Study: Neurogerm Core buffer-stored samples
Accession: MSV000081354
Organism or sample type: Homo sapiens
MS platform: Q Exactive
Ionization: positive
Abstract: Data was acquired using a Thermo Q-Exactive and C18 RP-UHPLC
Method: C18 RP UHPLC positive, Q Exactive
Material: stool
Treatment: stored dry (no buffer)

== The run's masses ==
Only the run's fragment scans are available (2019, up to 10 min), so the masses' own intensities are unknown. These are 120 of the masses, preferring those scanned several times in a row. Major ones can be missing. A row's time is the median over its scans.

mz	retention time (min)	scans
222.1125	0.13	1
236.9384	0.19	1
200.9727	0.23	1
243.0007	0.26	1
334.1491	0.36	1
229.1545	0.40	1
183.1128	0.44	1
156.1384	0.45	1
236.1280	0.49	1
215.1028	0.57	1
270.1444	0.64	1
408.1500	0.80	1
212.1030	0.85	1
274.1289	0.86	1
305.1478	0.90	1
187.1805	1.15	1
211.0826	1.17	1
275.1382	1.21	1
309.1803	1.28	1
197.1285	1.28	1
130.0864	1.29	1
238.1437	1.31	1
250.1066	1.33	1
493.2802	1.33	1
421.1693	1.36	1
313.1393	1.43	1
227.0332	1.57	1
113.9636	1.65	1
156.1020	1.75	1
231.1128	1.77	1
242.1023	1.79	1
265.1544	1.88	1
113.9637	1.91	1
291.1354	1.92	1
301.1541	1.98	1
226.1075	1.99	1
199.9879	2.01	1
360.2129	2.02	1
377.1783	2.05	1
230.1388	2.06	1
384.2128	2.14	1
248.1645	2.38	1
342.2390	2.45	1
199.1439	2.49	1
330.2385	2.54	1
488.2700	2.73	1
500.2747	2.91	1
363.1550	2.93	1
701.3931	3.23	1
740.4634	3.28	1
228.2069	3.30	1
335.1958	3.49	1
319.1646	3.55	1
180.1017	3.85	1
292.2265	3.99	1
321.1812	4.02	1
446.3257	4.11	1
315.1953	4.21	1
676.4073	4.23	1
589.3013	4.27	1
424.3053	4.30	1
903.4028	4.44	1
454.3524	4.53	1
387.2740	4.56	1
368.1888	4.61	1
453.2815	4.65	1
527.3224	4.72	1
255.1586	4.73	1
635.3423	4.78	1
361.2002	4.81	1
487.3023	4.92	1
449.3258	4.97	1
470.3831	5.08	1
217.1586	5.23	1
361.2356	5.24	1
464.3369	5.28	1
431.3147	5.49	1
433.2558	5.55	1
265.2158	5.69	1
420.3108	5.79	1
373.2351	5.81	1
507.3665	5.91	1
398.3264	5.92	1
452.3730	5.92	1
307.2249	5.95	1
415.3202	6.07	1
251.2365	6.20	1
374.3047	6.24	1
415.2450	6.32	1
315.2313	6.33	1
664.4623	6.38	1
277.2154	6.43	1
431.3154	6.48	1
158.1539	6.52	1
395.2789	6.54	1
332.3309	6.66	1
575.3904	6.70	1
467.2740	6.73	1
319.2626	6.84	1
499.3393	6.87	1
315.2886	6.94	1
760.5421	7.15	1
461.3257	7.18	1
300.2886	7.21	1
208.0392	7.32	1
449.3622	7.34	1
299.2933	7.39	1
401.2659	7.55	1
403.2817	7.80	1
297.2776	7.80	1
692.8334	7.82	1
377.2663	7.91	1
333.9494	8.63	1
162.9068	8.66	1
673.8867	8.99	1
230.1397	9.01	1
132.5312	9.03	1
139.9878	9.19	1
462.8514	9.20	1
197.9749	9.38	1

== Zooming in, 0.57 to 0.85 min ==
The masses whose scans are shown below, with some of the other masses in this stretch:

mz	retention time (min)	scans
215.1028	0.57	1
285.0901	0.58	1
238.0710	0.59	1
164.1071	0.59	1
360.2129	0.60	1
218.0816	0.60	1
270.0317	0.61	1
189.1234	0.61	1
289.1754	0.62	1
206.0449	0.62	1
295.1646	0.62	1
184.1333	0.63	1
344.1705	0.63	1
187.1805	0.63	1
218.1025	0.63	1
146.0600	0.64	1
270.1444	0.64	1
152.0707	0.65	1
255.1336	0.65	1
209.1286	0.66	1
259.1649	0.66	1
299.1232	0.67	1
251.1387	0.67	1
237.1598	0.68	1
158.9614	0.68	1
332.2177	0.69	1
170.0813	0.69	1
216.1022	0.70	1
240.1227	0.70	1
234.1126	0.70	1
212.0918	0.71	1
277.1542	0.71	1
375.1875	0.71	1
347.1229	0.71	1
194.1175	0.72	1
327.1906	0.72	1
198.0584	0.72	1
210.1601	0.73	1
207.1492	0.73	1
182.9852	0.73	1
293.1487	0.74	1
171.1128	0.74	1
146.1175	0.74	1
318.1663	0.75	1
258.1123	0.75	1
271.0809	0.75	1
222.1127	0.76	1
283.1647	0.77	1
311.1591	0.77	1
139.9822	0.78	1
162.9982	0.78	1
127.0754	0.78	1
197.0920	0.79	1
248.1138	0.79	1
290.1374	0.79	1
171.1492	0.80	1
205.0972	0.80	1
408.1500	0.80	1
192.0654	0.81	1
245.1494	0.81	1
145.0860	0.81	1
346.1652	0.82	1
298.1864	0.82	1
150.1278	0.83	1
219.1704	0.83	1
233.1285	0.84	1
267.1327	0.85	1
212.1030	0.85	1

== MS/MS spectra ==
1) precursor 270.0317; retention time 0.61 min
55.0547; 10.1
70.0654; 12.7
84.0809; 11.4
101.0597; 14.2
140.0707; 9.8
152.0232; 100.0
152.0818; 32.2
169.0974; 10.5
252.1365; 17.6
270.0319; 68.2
[M+Na]+ of C8H10FN3O3S; best candidate, uncertain: Emtricitabine, Nc1nc(=O)n(C2CSC(CO)O2)cc1F. Likely class: Nucleoside and nucleotide analogues.
Possible structures for C8H10FN3O3S [M+Na]+ (probability): Emtricitabine, Nc1nc(=O)n(C2CSC(CO)O2)cc1F, p=58% | not listed, p=42%
Peak formulas, by exact mass: m/z 270.0319 C8H10FN3NaO3S+ (precursor) | m/z 152.0818 C7H10N3O+ | m/z 152.0232 C4H4FN3NaO+ | m/z 140.0707 C7H10NO2+ | m/z 101.0597 C5H9O2+ | m/z 84.0809 C5H10N+ | m/z 70.0654 C4H8N+ | m/z 55.0547 C4H7+

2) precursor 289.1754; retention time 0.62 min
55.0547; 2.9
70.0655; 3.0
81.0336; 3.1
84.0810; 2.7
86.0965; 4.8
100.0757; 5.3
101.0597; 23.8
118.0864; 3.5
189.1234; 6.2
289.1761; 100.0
Composition C13H25N2O5+; not identified further.
Peak formulas, by exact mass: m/z 289.1761 C13H25N2O5+ (precursor) | m/z 189.1234 C8H17N2O3+ | m/z 118.0864 C5H12NO2+ | m/z 101.0597 C5H9O2+ | m/z 100.0757 C5H10NO+ | m/z 86.0965 C5H12N+ | m/z 84.0810 C5H10N+ | m/z 81.0336 C5H5O+ | m/z 70.0655 C4H8N+ | m/z 55.0547 C4H7+

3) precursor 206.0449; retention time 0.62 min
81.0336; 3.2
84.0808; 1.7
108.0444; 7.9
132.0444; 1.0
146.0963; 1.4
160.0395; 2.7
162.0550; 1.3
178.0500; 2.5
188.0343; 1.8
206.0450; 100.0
Likely formula C10H7NO4 ([M+H]+, ion C10H8NO4+). A better scan would help confirm this.
Peak formulas, by exact mass: m/z 206.0450 C10H8NO4+ (precursor) | m/z 188.0343 C10H6NO3+ (loss of H2O) | m/z 178.0500 C9H8NO3+ (loss of CO) | m/z 162.0550 C9H8NO2+ (loss of CO2) | m/z 160.0395 C9H6NO2+ (loss of CH2O2) | m/z 132.0444 C8H6NO+ (loss of C2H2O3) | m/z 108.0444 C6H6NO+ (loss of C4H2O3) | m/z 81.0336 C5H5O+

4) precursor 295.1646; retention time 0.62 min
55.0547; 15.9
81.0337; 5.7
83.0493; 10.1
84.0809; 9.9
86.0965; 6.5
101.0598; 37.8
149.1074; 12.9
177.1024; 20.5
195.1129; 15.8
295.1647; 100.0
Tentative composition C15H23N2O4+.
Peak formulas, by exact mass: m/z 295.1647 C15H23N2O4+ (precursor) | m/z 195.1129 C10H15N2O2+ | m/z 177.1024 C10H13N2O+ | m/z 149.1074 C9H13N2+ | m/z 101.0598 C5H9O2+ | m/z 86.0965 C5H12N+ | m/z 84.0809 C5H10N+ | m/z 83.0493 C5H7O+ | m/z 81.0337 C5H5O+ | m/z 55.0547 C4H7+

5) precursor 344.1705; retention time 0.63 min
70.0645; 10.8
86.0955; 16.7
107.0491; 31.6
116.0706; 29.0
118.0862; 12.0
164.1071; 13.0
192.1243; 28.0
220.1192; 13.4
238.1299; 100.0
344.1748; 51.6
Precursor loses C6H12O6 to 164.1071. Fragments with one fitting formula: 118.0862 C5H12NO2+, 116.0706 C5H10NO2+, 70.0645 C4H8N+.

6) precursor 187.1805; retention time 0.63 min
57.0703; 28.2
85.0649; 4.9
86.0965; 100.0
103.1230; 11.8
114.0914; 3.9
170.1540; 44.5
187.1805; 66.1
Likely formula C10H22N2O ([M+H]+, ion C10H23N2O+).
Possible structures for C10H22N2O [M+H]+ (probability): C5:0 Cadaverine, CCCCC(=O)NCCCCCN (in silico), p=6% | N-(5-aminopentyl)-3-methylbutanamide, CC(C)CC(=O)NCCCCCN (in silico), p=5% | not listed, p=89%
Peak formulas, by exact mass: m/z 187.1805 C10H23N2O+ (precursor) | m/z 170.1540 C10H20NO+ (loss of NH3) | m/z 103.1230 C5H15N2+ (loss of C5H8O) | m/z 86.0965 C5H12N+ | m/z 85.0649 C5H9O+ | m/z 57.0703 C4H9+

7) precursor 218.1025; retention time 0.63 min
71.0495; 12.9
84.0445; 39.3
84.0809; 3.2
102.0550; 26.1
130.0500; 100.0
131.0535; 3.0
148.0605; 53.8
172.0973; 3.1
Likely formula C9H15NO5 ([M+H]+, ion C9H16NO5+). Likely class: Carboxylic acids and derivatives.
Possible structures for C9H15NO5 [M+H]+ (probability): 2-(butanoylamino)pentanedioic acid, CCCC(=O)NC(CCC(=O)O)C(=O)O, p=43% | not listed, p=57%
Peak formulas, by exact mass: m/z 148.0605 C5H10NO4+ (loss of C4H6O) | m/z 130.0500 C5H8NO3+ (loss of C4H8O2) | m/z 102.0550 C4H8NO2+ | m/z 84.0445 C4H6NO+ | m/z 71.0495 C4H7O+

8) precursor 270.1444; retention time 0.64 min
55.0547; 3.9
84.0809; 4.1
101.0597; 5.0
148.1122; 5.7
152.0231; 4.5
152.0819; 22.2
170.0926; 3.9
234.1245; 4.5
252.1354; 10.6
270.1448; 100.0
Tentative composition C12H20N3O4+.
Peak formulas, by exact mass: m/z 270.1448 C12H20N3O4+ (precursor) | m/z 252.1354 C12H18N3O3+ (loss of H2O) | m/z 234.1245 C12H16N3O2+ (loss of 2 H2O) | m/z 170.0926 C7H12N3O2+ | m/z 152.0819 C7H10N3O+ | m/z 148.1122 C10H14N+ | m/z 101.0597 C5H9O2+ | m/z 84.0809 C5H10N+ | m/z 55.0547 C4H7+

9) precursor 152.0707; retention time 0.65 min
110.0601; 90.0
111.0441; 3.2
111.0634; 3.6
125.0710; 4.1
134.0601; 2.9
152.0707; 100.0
Composition C8H10NO2+; not identified further. Likely class: Phenols.
Peak formulas, by exact mass: m/z 152.0707 C8H10NO2+ (precursor) | m/z 110.0601 C6H8NO+ (loss of C2H2O)

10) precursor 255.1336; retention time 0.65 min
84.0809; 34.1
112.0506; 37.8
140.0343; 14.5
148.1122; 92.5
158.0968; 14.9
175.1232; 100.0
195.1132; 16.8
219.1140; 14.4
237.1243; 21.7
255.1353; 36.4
[M+H]+ of C12H18N2O4; probably pyrraline, NC(CCCCn1c(C=O)ccc1CO)C(=O)O or a near isomer. Likely class: Carboxylic acids and derivatives.
Possible structures for C12H18N2O4 [M+H]+ (probability): pyrraline, NC(CCCCn1c(C=O)ccc1CO)C(=O)O, p=46% | not listed, p=54%
Peak formulas, by exact mass: m/z 255.1353 C12H19N2O4+ (precursor) | m/z 237.1243 C12H17N2O3+ (loss of H2O) | m/z 219.1140 C12H15N2O2+ (loss of 2 H2O) | m/z 195.1132 C10H15N2O2+ (loss of C2H4O2) | m/z 175.1232 C11H15N2+ (loss of CH4O4) | m/z 158.0968 C11H12N+ | m/z 148.1122 C10H14N+ | m/z 140.0343 C6H6NO3+ | m/z 84.0809 C5H10N+

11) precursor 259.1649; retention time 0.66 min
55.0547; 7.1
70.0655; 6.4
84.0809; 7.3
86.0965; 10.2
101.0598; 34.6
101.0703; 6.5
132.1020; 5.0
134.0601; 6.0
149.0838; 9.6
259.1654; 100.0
Likely formula C12H22N2O4 ([M+H]+, ion C12H23N2O4+). Likely class: Carboxylic acids and derivatives.
Peak formulas, by exact mass: m/z 259.1654 C12H23N2O4+ (precursor) | m/z 149.0838 C9H11NO+• | m/z 134.0601 C8H8NO+ | m/z 132.1020 C6H14NO2+ | m/z 101.0703 C4H9N2O+ | m/z 101.0598 C5H9O2+ | m/z 86.0965 C5H12N+ | m/z 84.0809 C5H10N+ | m/z 70.0655 C4H8N+ | m/z 55.0547 C4H7+

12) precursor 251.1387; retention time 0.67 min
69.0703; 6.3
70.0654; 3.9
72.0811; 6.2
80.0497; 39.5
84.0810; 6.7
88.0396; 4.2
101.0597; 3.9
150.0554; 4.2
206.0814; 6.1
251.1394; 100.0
Composition C13H19N2O3+; not identified further.
Peak formulas, by exact mass: m/z 251.1394 C13H19N2O3+ (precursor) | m/z 206.0814 C11H12NO3+ (loss of C2H7N) | m/z 150.0554 C8H8NO2+ | m/z 101.0597 C5H9O2+ | m/z 88.0396 C3H6NO2+ | m/z 84.0810 C5H10N+ | m/z 80.0497 C5H6N+ | m/z 72.0811 C4H10N+ | m/z 70.0654 C4H8N+ | m/z 69.0703 C5H9+

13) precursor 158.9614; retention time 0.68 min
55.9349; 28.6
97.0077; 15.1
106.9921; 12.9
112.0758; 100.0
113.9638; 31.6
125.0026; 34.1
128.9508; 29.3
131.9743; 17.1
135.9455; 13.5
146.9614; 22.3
Reads as salt cluster ion.

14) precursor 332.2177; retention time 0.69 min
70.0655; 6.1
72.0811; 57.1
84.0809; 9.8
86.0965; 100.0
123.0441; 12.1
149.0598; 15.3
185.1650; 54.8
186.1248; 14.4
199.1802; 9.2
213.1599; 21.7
Likely formula C15H29N3O5 ([M+H]+, ion C15H30N3O5+).
Possible structures for C15H29N3O5 [M+H]+ (probability): Leu-Val-Thr, CC(C)CC(N)C(=O)NC(C(=O)NC(C(=O)O)C(C)O)C(C)C, p=9% | Ile-Val-Thr, CCC(C)C(N)C(=O)NC(C(=O)NC(C(=O)O)C(C)O)C(C)C, p=3% | not listed, p=88%
Peak formulas, by exact mass: m/z 213.1599 C11H21N2O2+ | m/z 199.1802 C11H23N2O+ | m/z 185.1650 C10H21N2O+ | m/z 149.0598 C9H9O2+ | m/z 123.0441 C7H7O2+ | m/z 86.0965 C5H12N+ | m/z 84.0809 C5H10N+ | m/z 72.0811 C4H10N+ | m/z 70.0655 C4H8N+

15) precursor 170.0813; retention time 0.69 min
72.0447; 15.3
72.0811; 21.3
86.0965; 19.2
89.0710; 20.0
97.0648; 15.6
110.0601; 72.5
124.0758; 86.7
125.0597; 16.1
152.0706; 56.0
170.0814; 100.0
Likely formula C8H11NO3 ([M+H]+, ion C8H12NO3+).
Peak formulas, by exact mass: m/z 170.0814 C8H12NO3+ (precursor) | m/z 152.0706 C8H10NO2+ (loss of H2O) | m/z 125.0597 C7H9O2+ (loss of CH3NO) | m/z 124.0758 C7H10NO+ (loss of CH2O2) | m/z 110.0601 C6H8NO+ (loss of C2H4O2) | m/z 97.0648 C6H9O+ (loss of C2H3NO2) | m/z 86.0965 C5H12N+ (loss of C3O3) | m/z 72.0811 C4H10N+ (loss of C4H2O3) | m/z 72.0447 C3H6NO+ (loss of C5H6O2)

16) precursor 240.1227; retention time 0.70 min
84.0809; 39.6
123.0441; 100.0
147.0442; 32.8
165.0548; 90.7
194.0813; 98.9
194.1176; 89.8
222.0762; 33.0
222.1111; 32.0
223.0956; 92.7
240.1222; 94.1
Composition C12H18NO4+; not identified further.
Peak formulas, by exact mass: m/z 240.1222 C12H18NO4+ (precursor) | m/z 223.0956 C12H15O4+ (loss of NH3) | m/z 194.1176 C11H16NO2+ (loss of CH2O2) | m/z 194.0813 C10H12NO3+ (loss of C2H6O) | m/z 165.0548 C9H9O3+ (loss of C3H9NO) | m/z 147.0442 C9H7O2+ | m/z 123.0441 C7H7O2+ | m/z 84.0809 C5H10N+

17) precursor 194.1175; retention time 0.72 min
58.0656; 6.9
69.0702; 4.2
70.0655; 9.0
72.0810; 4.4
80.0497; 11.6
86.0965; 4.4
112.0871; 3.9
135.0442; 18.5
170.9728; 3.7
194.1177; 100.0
Composition C11H16NO2+; not identified further.
Peak formulas, by exact mass: m/z 194.1177 C11H16NO2+ (precursor) | m/z 135.0442 C8H7O2+ (loss of C3H9N) | m/z 86.0965 C5H12N+ | m/z 80.0497 C5H6N+ | m/z 72.0810 C4H10N+ | m/z 70.0655 C4H8N+ | m/z 69.0702 C5H9+ | m/z 58.0656 C3H8N+

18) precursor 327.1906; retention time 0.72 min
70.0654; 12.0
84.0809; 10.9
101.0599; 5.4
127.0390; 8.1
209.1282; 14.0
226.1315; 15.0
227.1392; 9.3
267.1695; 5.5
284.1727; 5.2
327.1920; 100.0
Tentative composition C16H27N2O5+.
Possible structures for C16H26N2O5 [M+H]+ (probability): CC(C)(C)OC(=O)N1CCCC1C(=O)N1CCC(C(=O)O)CC1, p=15% | CC(C)(C)OC(=O)N1CCCC(C(=O)N2CCCC2C(=O)O)C1, p=3% | not listed, p=82%
Peak formulas, by exact mass: m/z 327.1920 C16H27N2O5+ (precursor) | m/z 284.1727 C14H24N2O4+• | m/z 267.1695 C14H23N2O3+ (loss of C2H4O2) | m/z 227.1392 C11H19N2O3+ | m/z 226.1315 C11H18N2O3+• | m/z 209.1282 C11H17N2O2+ | m/z 127.0390 C6H7O3+ | m/z 101.0599 C5H9O2+ | m/z 84.0809 C5H10N+ | m/z 70.0654 C4H8N+

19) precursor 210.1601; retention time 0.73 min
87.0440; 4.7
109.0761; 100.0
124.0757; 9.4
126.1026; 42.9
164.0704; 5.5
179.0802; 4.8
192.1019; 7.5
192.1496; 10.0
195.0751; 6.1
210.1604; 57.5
Level 3: related to the [M+H]+ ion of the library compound, CCCCC(=O)NCCc1c[nH]cn1, with +CH2 (+14.0157 Da). Formula C11H19N3O, [M+H]+. Reads as one more CH2 (methylated form or homolog). Treat the relationship as a lead only.
Peak formulas, by exact mass: m/z 210.1604 C11H20N3O+ (precursor) | m/z 192.1496 C11H18N3+ (loss of H2O) | m/z 126.1026 C6H12N3+ (loss of C5H8O) | m/z 124.0757 C7H10NO+ (loss of C4H10N2) | m/z 109.0761 C6H9N2+

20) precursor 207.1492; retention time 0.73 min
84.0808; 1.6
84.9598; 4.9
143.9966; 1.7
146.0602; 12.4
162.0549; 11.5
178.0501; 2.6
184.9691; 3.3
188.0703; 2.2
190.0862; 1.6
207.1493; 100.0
Tentative composition C12H19N2O+. This spectrum alone may not be enough to confirm it.

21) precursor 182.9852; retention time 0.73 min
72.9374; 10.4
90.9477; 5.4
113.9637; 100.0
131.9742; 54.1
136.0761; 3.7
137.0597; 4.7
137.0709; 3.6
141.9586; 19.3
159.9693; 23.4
Reads as inorganic or metal-containing ion.

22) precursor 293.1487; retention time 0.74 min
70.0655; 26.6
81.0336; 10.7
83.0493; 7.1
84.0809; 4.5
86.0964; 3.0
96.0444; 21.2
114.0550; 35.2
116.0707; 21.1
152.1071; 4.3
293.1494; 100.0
Formula only (level 4): C15H20N2O4, [M+H]+.
Peak formulas, by exact mass: m/z 293.1494 C15H21N2O4+ (precursor) | m/z 152.1071 C9H14NO+ | m/z 116.0707 C5H10NO2+ | m/z 114.0550 C5H8NO2+ | m/z 96.0444 C5H6NO+ | m/z 86.0964 C5H12N+ | m/z 84.0809 C5H10N+ | m/z 83.0493 C5H7O+ | m/z 81.0336 C5H5O+ | m/z 70.0655 C4H8N+

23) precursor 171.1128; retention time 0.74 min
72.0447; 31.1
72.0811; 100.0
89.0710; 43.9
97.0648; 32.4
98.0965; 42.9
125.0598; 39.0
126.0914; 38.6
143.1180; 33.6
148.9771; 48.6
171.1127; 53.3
Likely formula C8H14N2O2 ([M+H]+, ion C8H15N2O2+).
Possible structures for C8H14N2O2 [M+H]+ (probability): 2-methyl-5-propan-2-yl-2,5-dihydropyrazine-3,6-diol, CC1N=C(O)C(C(C)C)N=C1O, p=48% | not listed, p=52%
Peak formulas, by exact mass: m/z 171.1127 C8H15N2O2+ (precursor) | m/z 143.1180 C7H15N2O+ (loss of CO) | m/z 126.0914 C7H12NO+ (loss of CH3NO) | m/z 125.0598 C7H9O2+ (loss of CH6N2) | m/z 98.0965 C6H12N+ (loss of C2H3NO2) | m/z 97.0648 C6H9O+ (loss of C2H6N2O) | m/z 89.0710 C3H9N2O+ (loss of C5H6O) | m/z 72.0811 C4H10N+ (loss of C4H5NO2) | m/z 72.0447 C3H6NO+ (loss of C5H9NO)

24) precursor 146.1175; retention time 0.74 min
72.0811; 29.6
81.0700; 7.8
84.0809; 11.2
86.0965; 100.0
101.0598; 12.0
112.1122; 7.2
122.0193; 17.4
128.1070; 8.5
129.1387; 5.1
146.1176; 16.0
Composition C7H16NO2+; not identified further. Likely class: Carboxylic acids and derivatives.
Peak formulas, by exact mass: m/z 146.1176 C7H16NO2+ (precursor) | m/z 128.1070 C7H14NO+ (loss of H2O) | m/z 101.0598 C5H9O2+ (loss of C2H7N) | m/z 86.0965 C5H12N+ (loss of C2H4O2) | m/z 84.0809 C5H10N+ (loss of C2H6O2) | m/z 81.0700 C6H9+ | m/z 72.0811 C4H10N+ (loss of C3H6O2)

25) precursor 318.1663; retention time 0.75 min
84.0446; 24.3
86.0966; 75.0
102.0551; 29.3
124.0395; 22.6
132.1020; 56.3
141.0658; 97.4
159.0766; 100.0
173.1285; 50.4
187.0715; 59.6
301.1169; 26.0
[M+H]+ of C13H23N3O6; a weak lead is Gly-Glu-Leu, CC(C)CC(NC(=O)C(CCC(=O)O)NC(=O)CN)C(=O)O or something close to it. Likely class: Carboxylic acids and derivatives.
Possible structures for C13H23N3O6 [M+H]+ (probability): Gly-Glu-Leu, CC(C)CC(NC(=O)C(CCC(=O)O)NC(=O)CN)C(=O)O, p=33% | Gly-Glu-Ile, CCC(C)C(NC(=O)C(CCC(=O)O)NC(=O)CN)C(=O)O, p=9% | not listed, p=58%
Peak formulas, by exact mass: m/z 187.0715 C7H11N2O4+ | m/z 173.1285 C8H17N2O2+ | m/z 159.0766 C6H11N2O3+ | m/z 141.0658 C6H9N2O2+ | m/z 132.1020 C6H14NO2+ | m/z 124.0395 C6H6NO2+ | m/z 102.0551 C4H8NO2+ | m/z 86.0966 C5H12N+ | m/z 84.0446 C4H6NO+

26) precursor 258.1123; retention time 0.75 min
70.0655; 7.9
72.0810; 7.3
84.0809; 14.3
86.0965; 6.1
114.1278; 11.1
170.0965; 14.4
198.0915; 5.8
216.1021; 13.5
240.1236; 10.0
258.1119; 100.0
Composition C15H16NO3+; not identified further.
Peak formulas, by exact mass: m/z 258.1119 C15H16NO3+ (precursor) | m/z 216.1021 C13H14NO2+ (loss of C2H2O) | m/z 198.0915 C13H12NO+ (loss of C2H4O2) | m/z 170.0965 C12H12N+ (loss of C3H4O3) | m/z 84.0809 C5H10N+ | m/z 72.0810 C4H10N+ | m/z 70.0655 C4H8N+

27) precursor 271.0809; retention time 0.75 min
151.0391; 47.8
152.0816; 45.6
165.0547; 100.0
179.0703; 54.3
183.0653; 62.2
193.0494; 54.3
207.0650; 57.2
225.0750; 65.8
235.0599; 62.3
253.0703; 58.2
Precursor loses H2O to 253.0703, 2 H2O to 235.0599, CH2O2 to 225.0750, CH2O2 + H2O to 207.0650. Fragments with one fitting formula: 152.0816 C7H10N3O+.

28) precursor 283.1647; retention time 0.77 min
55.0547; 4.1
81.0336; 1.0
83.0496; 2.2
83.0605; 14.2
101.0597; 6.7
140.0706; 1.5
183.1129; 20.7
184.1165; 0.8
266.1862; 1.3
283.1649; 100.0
Tentative composition C14H23N2O4+.
Possible structures for C14H23N2O4 [M]+ (probability): Cc1n(CCCCC(=O)O)cc[n+]1CCCCC(=O)O (in silico), p=16% | not listed, p=84%
Peak formulas, by exact mass: m/z 283.1649 C14H23N2O4+ (precursor) | m/z 183.1129 C9H15N2O2+ | m/z 140.0706 C7H10NO2+ | m/z 101.0597 C5H9O2+ | m/z 83.0605 C4H7N2+ | m/z 83.0496 C5H7O+ | m/z 81.0336 C5H5O+ | m/z 55.0547 C4H7+

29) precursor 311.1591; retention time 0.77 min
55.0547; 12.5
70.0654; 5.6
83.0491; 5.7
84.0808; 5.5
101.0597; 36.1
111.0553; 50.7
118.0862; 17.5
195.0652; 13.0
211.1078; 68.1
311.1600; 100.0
Best formula C15H22N2O5 as [M+H]+; not identified further.
Peak formulas, by exact mass: m/z 311.1600 C15H23N2O5+ (precursor) | m/z 211.1078 C10H15N2O3+ | m/z 195.0652 C10H11O4+ | m/z 118.0862 C5H12NO2+ | m/z 111.0553 C5H7N2O+ | m/z 101.0597 C5H9O2+ | m/z 84.0808 C5H10N+ | m/z 83.0491 C5H7O+ | m/z 70.0654 C4H8N+ | m/z 55.0547 C4H7+

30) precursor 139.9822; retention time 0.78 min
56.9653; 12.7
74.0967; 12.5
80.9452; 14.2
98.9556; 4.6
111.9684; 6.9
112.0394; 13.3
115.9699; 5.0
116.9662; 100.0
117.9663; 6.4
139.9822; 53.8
Reads as inorganic or metal-containing ion.

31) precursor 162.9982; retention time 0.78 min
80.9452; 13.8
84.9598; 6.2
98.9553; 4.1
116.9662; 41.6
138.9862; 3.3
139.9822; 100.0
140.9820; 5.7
Reads as inorganic or metal-containing ion.

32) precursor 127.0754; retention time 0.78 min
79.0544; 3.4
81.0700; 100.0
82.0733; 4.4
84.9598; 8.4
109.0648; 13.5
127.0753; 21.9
Composition C7H11O2+; not identified further.
Peak formulas, by exact mass: m/z 127.0753 C7H11O2+ (precursor) | m/z 109.0648 C7H9O+ (loss of H2O) | m/z 81.0700 C6H9+ (loss of CH2O2)

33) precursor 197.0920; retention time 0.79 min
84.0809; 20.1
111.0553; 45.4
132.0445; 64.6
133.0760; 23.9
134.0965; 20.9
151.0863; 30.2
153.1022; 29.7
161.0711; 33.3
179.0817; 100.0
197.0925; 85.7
Composition C9H13N2O3+; not identified further.
Peak formulas, by exact mass: m/z 197.0925 C9H13N2O3+ (precursor) | m/z 179.0817 C9H11N2O2+ (loss of H2O) | m/z 161.0711 C9H9N2O+ (loss of 2 H2O) | m/z 153.1022 C8H13N2O+ (loss of CO2) | m/z 151.0863 C8H11N2O+ (loss of CH2O2) | m/z 133.0760 C8H9N2+ (loss of CH2O2 + H2O) | m/z 132.0445 C8H6NO+ | m/z 111.0553 C5H7N2O+ (loss of C4H6O2) | m/z 84.0809 C5H10N+

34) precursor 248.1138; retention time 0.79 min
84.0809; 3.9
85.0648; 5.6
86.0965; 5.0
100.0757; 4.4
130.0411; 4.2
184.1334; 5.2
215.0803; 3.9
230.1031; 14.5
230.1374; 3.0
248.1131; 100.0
Likely formula C11H13N5O2 ([M+H]+, ion C11H14N5O2+). A better scan would help confirm this.
Possible structures for C11H13N5O2 [M+H]+ (probability): Nc1nc2c(ncn2C2C=CC(CO)C2)c(=O)[nH]1, p=20% | Nc1nc2c(ncn2C2CC=C(CO)C2)c(=O)[nH]1, p=7% | Nc1nc2c(ncn2C(O)C2C=CCC2)c(=O)[nH]1, p=6% | Nc1nc2c(ncn2C2CC=CC2CO)c(=O)[nH]1, p=4% | not listed, p=63%
Peak formulas, by exact mass: m/z 248.1131 C11H14N5O2+ (precursor) | m/z 230.1031 C11H12N5O+ (loss of H2O) | m/z 215.0803 C10H9N5O+• | m/z 100.0757 C5H10NO+ | m/z 85.0648 C5H9O+ | m/z 84.0809 C5H10N+

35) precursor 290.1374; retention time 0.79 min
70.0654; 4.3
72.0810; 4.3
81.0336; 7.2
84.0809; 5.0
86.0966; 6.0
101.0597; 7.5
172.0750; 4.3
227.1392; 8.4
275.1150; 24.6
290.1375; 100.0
Tentative composition C16H20NO4+.
Peak formulas, by exact mass: m/z 290.1375 C16H20NO4+ (precursor) | m/z 275.1150 C15H17NO4+• | m/z 172.0750 C11H10NO+ | m/z 101.0597 C5H9O2+ | m/z 86.0966 C5H12N+ | m/z 84.0809 C5H10N+ | m/z 81.0336 C5H5O+ | m/z 72.0810 C4H10N+ | m/z 70.0654 C4H8N+

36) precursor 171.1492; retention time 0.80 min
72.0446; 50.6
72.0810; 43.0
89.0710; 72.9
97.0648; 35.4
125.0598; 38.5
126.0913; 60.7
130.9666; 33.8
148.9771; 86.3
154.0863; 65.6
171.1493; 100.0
Tentative composition C9H19N2O+. A better scan would help confirm this.

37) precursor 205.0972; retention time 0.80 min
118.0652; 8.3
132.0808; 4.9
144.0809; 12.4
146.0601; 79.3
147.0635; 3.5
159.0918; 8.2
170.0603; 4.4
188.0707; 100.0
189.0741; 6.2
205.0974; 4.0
Tryptophan, C11H12N2O2, [M+H]+, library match (level 2). SMILES NC(Cc1c[nH]c2ccccc12)C(=O)O The spectrum does not separate it from O=C(O)CNCc1c[nH]c2ccccc12. Class: Organoheterocyclic compounds / Indoles and derivatives.
Peak formulas, by exact mass: m/z 205.0974 C11H13N2O2+ (precursor) | m/z 188.0707 C11H10NO2+ (loss of NH3) | m/z 170.0603 C11H8NO+ (loss of H2O + NH3) | m/z 159.0918 C10H11N2+ (loss of CH2O2) | m/z 146.0601 C9H8NO+ (loss of C2H5NO) | m/z 144.0809 C10H10N+ (loss of CH3NO2) | m/z 132.0808 C9H10N+ (loss of C2H3NO2) | m/z 118.0652 C8H8N+ (loss of C3H5NO2)

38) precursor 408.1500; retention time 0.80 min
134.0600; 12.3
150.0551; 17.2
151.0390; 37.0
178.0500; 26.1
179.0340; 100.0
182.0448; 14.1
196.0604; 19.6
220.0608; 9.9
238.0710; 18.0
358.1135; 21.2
Likely formula C16H25NO11 ([M+H]+, ion C16H26NO11+). Likely class: Organooxygen compounds.
Possible structures for C16H25NO11 [M+H]+ (probability): COC1(C(=O)O)CC(O)C(NC(C)=O)C(C(OC(C)=O)C(O)COC(C)=O)O1 (in silico), p=7% | COC1(C(=O)O)CC(OC(C)=O)C(NC(C)=O)C(C(O)C(O)COC(C)=O)O1, p=3% | not listed, p=90%
Peak formulas, by exact mass: m/z 358.1135 C15H20NO9+ | m/z 220.0608 C11H10NO4+ | m/z 196.0604 C9H10NO4+ | m/z 182.0448 C8H8NO4+ | m/z 179.0340 C9H7O4+ | m/z 178.0500 C9H8NO3+ | m/z 151.0390 C8H7O3+ | m/z 150.0551 C8H8NO2+ | m/z 134.0600 C8H8NO+

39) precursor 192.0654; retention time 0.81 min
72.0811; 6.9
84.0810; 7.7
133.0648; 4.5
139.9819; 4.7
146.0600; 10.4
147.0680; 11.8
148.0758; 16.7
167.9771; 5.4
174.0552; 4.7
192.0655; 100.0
Likely formula C10H9NO3 ([M+H]+, ion C10H10NO3+).
Possible structures for C10H9NO3 [M+H]+ (probability): 5-hydroxyindole-3-acetic acid, O=C(O)Cc1c[nH]c2ccc(O)cc12, p=10% | not listed, p=90%
Peak formulas, by exact mass: m/z 192.0655 C10H10NO3+ (precursor) | m/z 174.0552 C10H8NO2+ (loss of H2O) | m/z 148.0758 C9H10NO+ (loss of CO2) | m/z 147.0680 C9H9NO+• | m/z 146.0600 C9H8NO+ (loss of CH2O2) | m/z 133.0648 C9H9O+ (loss of CHNO2)

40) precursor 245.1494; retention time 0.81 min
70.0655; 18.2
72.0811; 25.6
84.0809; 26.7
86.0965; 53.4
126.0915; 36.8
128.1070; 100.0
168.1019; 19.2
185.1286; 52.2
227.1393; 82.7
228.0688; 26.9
Likely formula C11H20N2O4 ([M+H]+, ion C11H21N2O4+). Likely class: Fatty Acyls.
Possible structures for C11H20N2O4 [M+H]+ (probability): CC(=O)NCCCCCNC(=O)CCC(=O)O (in silico), p=22% | not listed, p=78%
Peak formulas, by exact mass: m/z 227.1393 C11H19N2O3+ (loss of H2O) | m/z 185.1286 C9H17N2O2+ (loss of C2H4O2) | m/z 168.1019 C9H14NO2+ (loss of C2H7NO2) | m/z 128.1070 C7H14NO+ | m/z 126.0915 C7H12NO+ | m/z 86.0965 C5H12N+ | m/z 84.0809 C5H10N+ | m/z 72.0811 C4H10N+ | m/z 70.0655 C4H8N+

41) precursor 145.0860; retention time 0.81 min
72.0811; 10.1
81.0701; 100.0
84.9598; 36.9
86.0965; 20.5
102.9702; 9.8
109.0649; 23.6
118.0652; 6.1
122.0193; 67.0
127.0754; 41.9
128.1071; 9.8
Precursor loses H2O to 127.0754, 2 H2O to 109.0649, CH2O2 + H2O to 81.0701. Fragments with one fitting formula: 81.0701 C6H9+, 72.0811 C4H10N+.

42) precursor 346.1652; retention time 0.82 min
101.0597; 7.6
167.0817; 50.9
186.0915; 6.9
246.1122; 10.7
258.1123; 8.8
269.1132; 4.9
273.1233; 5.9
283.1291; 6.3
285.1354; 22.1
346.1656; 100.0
Unassigned.

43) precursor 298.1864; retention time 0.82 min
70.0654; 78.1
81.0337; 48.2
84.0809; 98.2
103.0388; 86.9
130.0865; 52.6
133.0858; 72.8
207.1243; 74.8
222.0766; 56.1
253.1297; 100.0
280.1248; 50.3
Composition C12H28NO7+; not identified further. A better scan would help confirm this.
Peak formulas, by exact mass: m/z 207.1243 C12H17NO2+• | m/z 133.0858 C6H13O3+ | m/z 103.0388 C4H7O3+ | m/z 81.0337 C5H5O+

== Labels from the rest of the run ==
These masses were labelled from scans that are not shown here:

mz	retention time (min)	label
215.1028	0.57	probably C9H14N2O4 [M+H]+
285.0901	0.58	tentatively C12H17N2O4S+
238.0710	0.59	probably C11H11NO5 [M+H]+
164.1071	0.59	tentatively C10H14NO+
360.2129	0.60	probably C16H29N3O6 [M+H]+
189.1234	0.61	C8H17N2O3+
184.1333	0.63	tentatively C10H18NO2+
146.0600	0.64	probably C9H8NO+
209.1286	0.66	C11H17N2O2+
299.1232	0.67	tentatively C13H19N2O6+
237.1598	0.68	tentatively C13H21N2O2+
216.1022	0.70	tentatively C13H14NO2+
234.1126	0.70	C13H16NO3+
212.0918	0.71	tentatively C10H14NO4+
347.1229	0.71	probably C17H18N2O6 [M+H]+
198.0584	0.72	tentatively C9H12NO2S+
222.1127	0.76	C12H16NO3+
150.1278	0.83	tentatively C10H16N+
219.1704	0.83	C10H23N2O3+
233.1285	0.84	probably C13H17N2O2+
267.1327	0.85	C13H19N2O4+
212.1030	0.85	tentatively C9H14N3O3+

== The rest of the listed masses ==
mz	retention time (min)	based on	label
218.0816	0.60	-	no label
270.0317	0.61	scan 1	tentatively Emtricitabine, C8H10FN3O3S [M+Na]+
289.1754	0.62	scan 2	C13H25N2O5+
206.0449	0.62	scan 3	probably C10H7NO4 [M+H]+
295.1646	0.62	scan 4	tentatively C15H23N2O4+
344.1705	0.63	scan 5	no label
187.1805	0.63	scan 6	probably C10H22N2O [M+H]+
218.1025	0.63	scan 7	probably C9H15NO5 [M+H]+
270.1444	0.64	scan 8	tentatively C12H20N3O4+
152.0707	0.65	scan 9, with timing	probably [M+H-H2O]+ of the molecule that gives 170.0813 (C8H11NO3)
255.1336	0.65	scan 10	likely pyrraline or an isomer, C12H18N2O4 [M+H]+
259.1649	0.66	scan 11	probably C12H22N2O4 [M+H]+
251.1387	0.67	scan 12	C13H19N2O3+
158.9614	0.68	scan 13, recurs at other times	probably a salt cluster ion (perhaps background, or a peak's tail)
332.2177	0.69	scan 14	probably C15H29N3O5 [M+H]+
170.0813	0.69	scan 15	probably C8H11NO3 [M+H]+
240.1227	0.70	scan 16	C12H18NO4+
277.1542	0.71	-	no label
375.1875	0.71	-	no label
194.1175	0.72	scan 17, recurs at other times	C11H16NO2+ (perhaps background, or a peak's tail)
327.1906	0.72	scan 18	tentatively C16H27N2O5+
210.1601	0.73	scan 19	probably C11H19N3O [M+H]+
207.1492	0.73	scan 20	tentatively C12H19N2O+
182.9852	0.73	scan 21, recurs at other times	probably an inorganic or metal-containing ion (perhaps background, or a peak's tail)
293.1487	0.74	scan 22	probably C15H20N2O4 [M+H]+
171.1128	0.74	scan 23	probably C8H14N2O2 [M+H]+
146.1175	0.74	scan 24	C7H16NO2+
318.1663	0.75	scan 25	tentatively Gly-Glu-Leu or an isomer, C13H23N3O6 [M+H]+
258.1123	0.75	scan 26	C15H16NO3+
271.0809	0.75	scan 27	no label
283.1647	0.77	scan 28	tentatively C14H23N2O4+
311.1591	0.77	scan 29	probably C15H22N2O5 [M+H]+
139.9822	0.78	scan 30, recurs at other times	probably an inorganic or metal-containing ion (perhaps background, or a peak's tail)
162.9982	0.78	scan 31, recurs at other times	probably an inorganic or metal-containing ion (perhaps background, or a peak's tail)
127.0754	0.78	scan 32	C7H11O2+
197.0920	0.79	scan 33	C9H13N2O3+
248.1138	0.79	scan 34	probably C11H13N5O2 [M+H]+
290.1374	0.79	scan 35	tentatively C16H20NO4+
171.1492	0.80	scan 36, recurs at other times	tentatively C9H19N2O+ (perhaps background, or a peak's tail)
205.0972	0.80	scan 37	putatively Tryptophan or an isomer, C11H12N2O2 [M+H]+
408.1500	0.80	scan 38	probably C16H25NO11 [M+H]+
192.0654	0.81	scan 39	probably C10H9NO3 [M+H]+
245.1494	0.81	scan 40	probably C11H20N2O4 [M+H]+
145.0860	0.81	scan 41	no label
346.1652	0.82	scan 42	no label
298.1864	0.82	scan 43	probably C12H28NO7+

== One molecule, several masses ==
- At 0.69 min, 2 masses probably come from one molecule, C8H11NO3: 170.0813 [M+H]+ and 152.0707 [M+H-H2O]+.